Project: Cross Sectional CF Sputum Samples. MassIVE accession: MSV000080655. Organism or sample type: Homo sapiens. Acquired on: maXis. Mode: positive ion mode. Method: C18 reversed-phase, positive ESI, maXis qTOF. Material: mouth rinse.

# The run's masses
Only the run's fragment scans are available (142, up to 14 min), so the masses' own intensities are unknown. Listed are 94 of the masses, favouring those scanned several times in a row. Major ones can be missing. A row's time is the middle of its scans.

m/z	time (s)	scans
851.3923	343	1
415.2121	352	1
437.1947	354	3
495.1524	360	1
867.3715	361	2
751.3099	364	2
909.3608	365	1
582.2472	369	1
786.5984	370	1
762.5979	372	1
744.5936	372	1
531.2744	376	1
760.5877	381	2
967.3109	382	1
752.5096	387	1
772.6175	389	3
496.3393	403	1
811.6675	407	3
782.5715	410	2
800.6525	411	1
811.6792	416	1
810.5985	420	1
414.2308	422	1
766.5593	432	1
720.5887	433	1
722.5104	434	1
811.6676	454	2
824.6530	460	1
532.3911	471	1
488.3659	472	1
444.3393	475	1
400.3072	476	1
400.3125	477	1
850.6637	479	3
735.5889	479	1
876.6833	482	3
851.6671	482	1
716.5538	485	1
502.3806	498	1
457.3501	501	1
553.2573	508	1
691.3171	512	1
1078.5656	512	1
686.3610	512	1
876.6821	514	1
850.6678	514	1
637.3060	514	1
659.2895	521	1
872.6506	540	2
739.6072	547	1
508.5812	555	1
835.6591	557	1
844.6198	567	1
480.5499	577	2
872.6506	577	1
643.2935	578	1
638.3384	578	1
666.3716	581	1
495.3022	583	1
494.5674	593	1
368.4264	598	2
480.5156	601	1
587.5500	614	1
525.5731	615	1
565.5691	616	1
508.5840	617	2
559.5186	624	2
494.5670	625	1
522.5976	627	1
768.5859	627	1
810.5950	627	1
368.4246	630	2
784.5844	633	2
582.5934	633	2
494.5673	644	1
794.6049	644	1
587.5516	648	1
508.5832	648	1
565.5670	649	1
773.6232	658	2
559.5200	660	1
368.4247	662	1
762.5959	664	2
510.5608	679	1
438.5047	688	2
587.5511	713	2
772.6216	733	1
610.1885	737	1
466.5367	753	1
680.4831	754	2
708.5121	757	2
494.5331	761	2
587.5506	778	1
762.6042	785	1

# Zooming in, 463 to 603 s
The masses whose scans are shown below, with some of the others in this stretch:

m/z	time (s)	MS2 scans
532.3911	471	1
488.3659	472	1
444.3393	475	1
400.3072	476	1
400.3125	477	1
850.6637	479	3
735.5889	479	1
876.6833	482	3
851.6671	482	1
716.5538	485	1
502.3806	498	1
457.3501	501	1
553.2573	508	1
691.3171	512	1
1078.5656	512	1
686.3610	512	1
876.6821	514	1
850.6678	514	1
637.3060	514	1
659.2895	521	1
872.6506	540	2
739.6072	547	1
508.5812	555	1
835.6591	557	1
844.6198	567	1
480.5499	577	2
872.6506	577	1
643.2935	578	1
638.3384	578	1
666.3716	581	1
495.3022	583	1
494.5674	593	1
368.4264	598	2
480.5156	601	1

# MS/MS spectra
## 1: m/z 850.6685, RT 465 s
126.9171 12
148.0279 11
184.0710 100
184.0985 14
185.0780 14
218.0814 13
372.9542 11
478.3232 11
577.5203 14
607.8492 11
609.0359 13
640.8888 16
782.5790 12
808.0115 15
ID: Tentative composition C50H93NO7P+.

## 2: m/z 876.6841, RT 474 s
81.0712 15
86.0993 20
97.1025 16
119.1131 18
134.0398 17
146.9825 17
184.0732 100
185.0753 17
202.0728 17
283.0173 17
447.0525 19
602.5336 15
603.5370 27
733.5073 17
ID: Tentatively the lipid PC O-44:6 (C52H94NO7P, [M+H]+).

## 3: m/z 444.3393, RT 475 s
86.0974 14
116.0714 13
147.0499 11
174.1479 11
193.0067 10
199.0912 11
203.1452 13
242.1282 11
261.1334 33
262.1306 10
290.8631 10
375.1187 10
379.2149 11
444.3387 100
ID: By mass alone: 116.0714 C5H10NO2+, 86.0974 C5H12N+. Often a marker: 86.0974 (leucine or isoleucine immonium); isomers are possible.

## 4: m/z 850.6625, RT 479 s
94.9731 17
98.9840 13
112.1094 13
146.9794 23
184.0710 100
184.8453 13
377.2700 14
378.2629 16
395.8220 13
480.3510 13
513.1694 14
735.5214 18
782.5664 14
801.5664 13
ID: Tentative composition C50H93NO7P+. This scan alone may not settle the call.

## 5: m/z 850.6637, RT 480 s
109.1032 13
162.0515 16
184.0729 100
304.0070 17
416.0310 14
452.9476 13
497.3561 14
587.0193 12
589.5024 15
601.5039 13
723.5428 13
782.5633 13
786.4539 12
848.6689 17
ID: Level 3: PC O-42:5 | C50H92NO7P | [M+H]+.

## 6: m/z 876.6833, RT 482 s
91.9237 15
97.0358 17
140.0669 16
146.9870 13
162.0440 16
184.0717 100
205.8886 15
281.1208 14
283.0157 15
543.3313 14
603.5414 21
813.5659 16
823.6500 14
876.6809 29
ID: Tentative composition C52H95NO7P+. This scan alone may not settle the call.

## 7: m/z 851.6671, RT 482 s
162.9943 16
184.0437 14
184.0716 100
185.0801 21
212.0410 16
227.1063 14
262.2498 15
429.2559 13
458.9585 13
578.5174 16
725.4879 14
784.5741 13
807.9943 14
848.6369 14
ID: Tentative composition C50H93NO7P+. What was isolated is the M+1 isotope of that ion.

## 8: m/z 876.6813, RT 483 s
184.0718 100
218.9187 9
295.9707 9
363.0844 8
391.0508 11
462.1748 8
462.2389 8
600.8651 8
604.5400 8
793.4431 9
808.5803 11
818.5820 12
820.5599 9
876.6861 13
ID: ether phosphatidylcholine; PC O-44:6; C52H94NO7P; [M+H]+.
Peak formulas, by exact mass: m/z 462.2389 C25H37NO5P+ | m/z 604.5400 C35H75NO4P+ | m/z 876.6861 precursor

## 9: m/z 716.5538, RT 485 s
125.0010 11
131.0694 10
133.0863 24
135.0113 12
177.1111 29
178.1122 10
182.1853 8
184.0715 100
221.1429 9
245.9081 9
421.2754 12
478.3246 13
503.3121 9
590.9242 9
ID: ether phosphatidylcholine; PC O-32:2; C40H78NO7P; [M+H]+.
Peak formulas, by exact mass: m/z 131.0694 C6H11O3+ | m/z 503.3121 C26H48O7P+

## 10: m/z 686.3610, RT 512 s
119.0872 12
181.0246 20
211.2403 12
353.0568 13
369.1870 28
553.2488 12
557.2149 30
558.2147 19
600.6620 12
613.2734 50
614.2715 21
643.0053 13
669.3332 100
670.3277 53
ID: Tentative composition C34H58NO9P2+. This scan alone may not settle the call.
Peak formulas, by exact mass: m/z 553.2488 C28H43O7P2+ | m/z 558.2147 C26H40O9P2+• | m/z 669.3332 C34H55O9P2+ (loss of NH3) | m/z 670.3277 C33H54NO9P2+ (loss of CH4)

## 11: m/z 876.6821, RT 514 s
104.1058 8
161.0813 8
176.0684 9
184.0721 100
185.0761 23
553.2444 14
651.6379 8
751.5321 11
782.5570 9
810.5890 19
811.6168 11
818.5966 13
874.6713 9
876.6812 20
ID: Lipid: PC O-44:6 (C52H94NO7P, [M+H]+).
Peak formulas, by exact mass: m/z 104.1058 C5H14NO+ | m/z 161.0813 C7H13O4+ | m/z 876.6812 precursor

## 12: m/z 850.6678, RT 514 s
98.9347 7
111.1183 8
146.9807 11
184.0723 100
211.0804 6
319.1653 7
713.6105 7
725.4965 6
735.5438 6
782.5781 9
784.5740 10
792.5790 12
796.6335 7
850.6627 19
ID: Likely the lipid PC O-42:5 (C50H92NO7P, [M+H]+).
Peak formulas, by exact mass: m/z 319.1653 C15H28O5P+ | m/z 796.6335 C50H87NO4P+ (loss of 3 H2O) | m/z 850.6627 precursor

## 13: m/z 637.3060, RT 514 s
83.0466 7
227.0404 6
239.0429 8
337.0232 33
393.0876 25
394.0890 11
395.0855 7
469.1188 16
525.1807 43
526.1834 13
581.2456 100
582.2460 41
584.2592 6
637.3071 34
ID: Tentative composition C33H51O8P2+.
Peak formulas, by exact mass: m/z 239.0429 C4H17O7P2+ | m/z 337.0232 C11H15O8P2+ | m/z 393.0876 C15H23O8P2+ | m/z 469.1188 C21H27O8P2+ | m/z 525.1807 C25H35O8P2+ | m/z 581.2456 C29H43O8P2+ (loss of C4H8) | m/z 637.3071 precursor
Chance of each structure for C33H50O8P2 [M+H]+: CC(C)(C)c1ccc(OP2(=O)OCC3(CO2)COP(=O)(Oc2ccc(C(C)(C)C)cc2C(C)(C)C)OC3)c(C(C)(C)C)c1 (0.47) | something else (0.53)

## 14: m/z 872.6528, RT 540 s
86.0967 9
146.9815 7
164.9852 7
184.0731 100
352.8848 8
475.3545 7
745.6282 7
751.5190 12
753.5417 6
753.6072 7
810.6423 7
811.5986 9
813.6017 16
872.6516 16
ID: Tentative composition C52H91NO7P+.
Peak formulas, by exact mass: m/z 86.0967 C5H12N+ | m/z 745.6282 C47H86O4P+ | m/z 811.5986 C50H84O6P+ (loss of C2H7NO) | m/z 813.6017 C49H84NO6P+• | m/z 872.6516 precursor

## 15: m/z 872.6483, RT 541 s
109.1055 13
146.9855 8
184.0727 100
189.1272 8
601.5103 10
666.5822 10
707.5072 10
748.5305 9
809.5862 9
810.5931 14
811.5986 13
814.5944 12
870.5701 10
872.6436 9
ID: Tentative composition C52H91NO7P+. This scan alone may not settle the call.
Peak formulas, by exact mass: m/z 189.1272 C13H17O+ | m/z 748.5305 C43H75NO7P+ | m/z 809.5862 C50H82O6P+ | m/z 810.5931 C50H83O6P+• | m/z 811.5986 C50H84O6P+ (loss of C2H7NO) | m/z 872.6436 precursor

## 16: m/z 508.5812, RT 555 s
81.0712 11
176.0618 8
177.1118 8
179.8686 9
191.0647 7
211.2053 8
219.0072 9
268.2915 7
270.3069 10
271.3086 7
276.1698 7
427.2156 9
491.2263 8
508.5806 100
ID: Tentative composition C35H74N+.

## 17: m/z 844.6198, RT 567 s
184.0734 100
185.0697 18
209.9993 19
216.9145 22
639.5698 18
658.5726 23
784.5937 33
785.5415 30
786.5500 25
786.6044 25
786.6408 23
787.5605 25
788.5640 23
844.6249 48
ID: Tentative composition C48H88NNaO7P+. This ion alone may not settle the call.
Peak formulas, by exact mass: m/z 784.5937 C46H84NNaO5P+ (loss of C2H4O2) | m/z 785.5415 C45H79NaO7P+ (loss of C3H9N) | m/z 786.5500 C45H80NaO7P+• | m/z 787.5605 C45H81NaO7P+ (loss of C3H7N) | m/z 788.5640 C45H82NaO7P+• | m/z 844.6249 precursor

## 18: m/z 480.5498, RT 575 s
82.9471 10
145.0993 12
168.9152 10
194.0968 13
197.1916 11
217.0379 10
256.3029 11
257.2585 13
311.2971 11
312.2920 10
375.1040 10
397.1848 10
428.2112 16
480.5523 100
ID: Tentative composition C33H70N+.

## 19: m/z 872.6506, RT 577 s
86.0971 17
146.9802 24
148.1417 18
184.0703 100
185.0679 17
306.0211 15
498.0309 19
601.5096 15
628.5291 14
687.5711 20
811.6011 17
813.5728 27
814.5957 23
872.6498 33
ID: Tentative composition C50H92NNaO7P+. This ion alone may not settle the call.
Peak formulas, by exact mass: m/z 86.0971 C5H12N+ | m/z 185.0679 C8H11NO4+• | m/z 811.6011 C48H85NaO6P+ (loss of C2H7NO) | m/z 813.5728 C47H83NaO7P+ (loss of C3H9N) | m/z 872.6498 precursor

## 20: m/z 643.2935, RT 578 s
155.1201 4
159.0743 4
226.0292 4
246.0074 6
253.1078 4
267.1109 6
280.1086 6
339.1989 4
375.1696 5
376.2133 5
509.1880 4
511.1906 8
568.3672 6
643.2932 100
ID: Tentative composition C33H50NaO7P2+. This ion alone may not settle the call.

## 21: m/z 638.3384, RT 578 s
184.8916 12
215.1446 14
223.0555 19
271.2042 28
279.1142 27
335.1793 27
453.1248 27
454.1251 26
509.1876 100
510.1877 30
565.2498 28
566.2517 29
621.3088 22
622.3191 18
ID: Tentative composition C33H54NO7P2+.
Peak formulas, by exact mass: m/z 271.2042 C19H27O+ | m/z 279.1142 C15H20O3P+ | m/z 453.1248 C21H27O7P2+ | m/z 509.1876 C25H35O7P2+ | m/z 565.2498 C29H43O7P2+ (loss of C4H11N) | m/z 566.2517 C29H44O7P2+• | m/z 621.3088 C33H51O7P2+ (loss of NH3) | m/z 622.3191 C33H52O7P2+•
Chance of each structure for C33H50O7P2 [M+NH4]+: CC(C)(C)c1ccc(OP2OCC3(CO2)COP(=O)(Oc2ccc(C(C)(C)C)cc2C(C)(C)C)OC3)c(C(C)(C)C)c1 (0.12) | something else (0.88)

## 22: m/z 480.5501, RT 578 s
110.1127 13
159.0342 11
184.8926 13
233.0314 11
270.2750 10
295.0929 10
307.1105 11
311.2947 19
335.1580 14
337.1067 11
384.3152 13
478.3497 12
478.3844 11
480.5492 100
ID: Tentative composition C33H70N+. This scan alone may not settle the call. Some main peaks are unassigned, so the spectrum may be mixed.

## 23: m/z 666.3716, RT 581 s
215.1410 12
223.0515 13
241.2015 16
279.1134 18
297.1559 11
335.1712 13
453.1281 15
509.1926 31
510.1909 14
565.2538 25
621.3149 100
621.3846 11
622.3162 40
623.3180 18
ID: Losses from the precursor: C2H7N to 621.3149.

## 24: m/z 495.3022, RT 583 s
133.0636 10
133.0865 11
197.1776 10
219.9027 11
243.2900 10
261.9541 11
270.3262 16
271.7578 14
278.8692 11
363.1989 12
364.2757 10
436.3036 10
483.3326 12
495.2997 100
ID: Tentative composition C29H45NaO3P+. This ion alone may not settle the call.

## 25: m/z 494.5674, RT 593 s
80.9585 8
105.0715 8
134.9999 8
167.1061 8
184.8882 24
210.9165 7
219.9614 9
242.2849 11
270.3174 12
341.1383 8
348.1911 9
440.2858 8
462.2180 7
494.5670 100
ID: Tentative composition C34H72N+. This scan alone may not settle the call.

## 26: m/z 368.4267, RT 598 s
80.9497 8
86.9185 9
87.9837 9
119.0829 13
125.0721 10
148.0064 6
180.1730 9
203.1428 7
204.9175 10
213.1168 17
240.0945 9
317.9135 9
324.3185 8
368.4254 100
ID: Tentative composition C25H54N+. This scan alone may not settle the call.

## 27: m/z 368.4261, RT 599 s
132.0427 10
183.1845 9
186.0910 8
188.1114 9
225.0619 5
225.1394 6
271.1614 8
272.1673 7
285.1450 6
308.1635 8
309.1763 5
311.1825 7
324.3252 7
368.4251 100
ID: Tentative composition C25H54N+. This scan alone may not settle the call.

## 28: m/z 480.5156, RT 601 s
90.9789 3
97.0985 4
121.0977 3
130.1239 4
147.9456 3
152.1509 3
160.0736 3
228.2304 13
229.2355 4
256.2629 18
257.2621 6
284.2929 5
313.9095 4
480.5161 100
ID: Tentative composition C32H66NO+. This scan alone may not settle the call.

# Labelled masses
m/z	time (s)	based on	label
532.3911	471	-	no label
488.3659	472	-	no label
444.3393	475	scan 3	no label
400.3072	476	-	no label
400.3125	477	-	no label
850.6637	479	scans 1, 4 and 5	PC O-42:5, C50H92NO7P [M+H]+
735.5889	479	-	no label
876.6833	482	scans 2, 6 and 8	PC O-44:6, C52H94NO7P [M+H]+
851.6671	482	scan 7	perhaps an isotope peak of C50H93NO7P+
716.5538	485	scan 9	PC O-32:2, C40H78NO7P [M+H]+
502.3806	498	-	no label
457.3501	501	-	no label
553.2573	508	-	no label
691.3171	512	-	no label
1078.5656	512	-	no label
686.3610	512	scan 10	tentatively C34H58NO9P2+
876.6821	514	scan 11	PC O-44:6, C52H94NO7P [M+H]+
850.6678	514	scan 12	likely PC O-42:5, C50H92NO7P [M+H]+
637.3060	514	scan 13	tentatively C33H51O8P2+
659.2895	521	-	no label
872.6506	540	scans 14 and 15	tentatively C52H91NO7P+
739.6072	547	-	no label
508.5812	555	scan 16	tentatively C35H74N+
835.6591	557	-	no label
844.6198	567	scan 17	tentatively C48H88NNaO7P+
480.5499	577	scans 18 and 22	tentatively C33H70N+
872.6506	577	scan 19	tentatively C50H92NNaO7P+
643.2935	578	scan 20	tentatively C33H50NaO7P2+
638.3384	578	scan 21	tentatively C33H54NO7P2+
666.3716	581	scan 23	no label
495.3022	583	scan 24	tentatively C29H45NaO3P+
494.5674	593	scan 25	tentatively C34H72N+
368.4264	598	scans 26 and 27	tentatively C25H54N+
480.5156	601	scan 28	tentatively C32H66NO+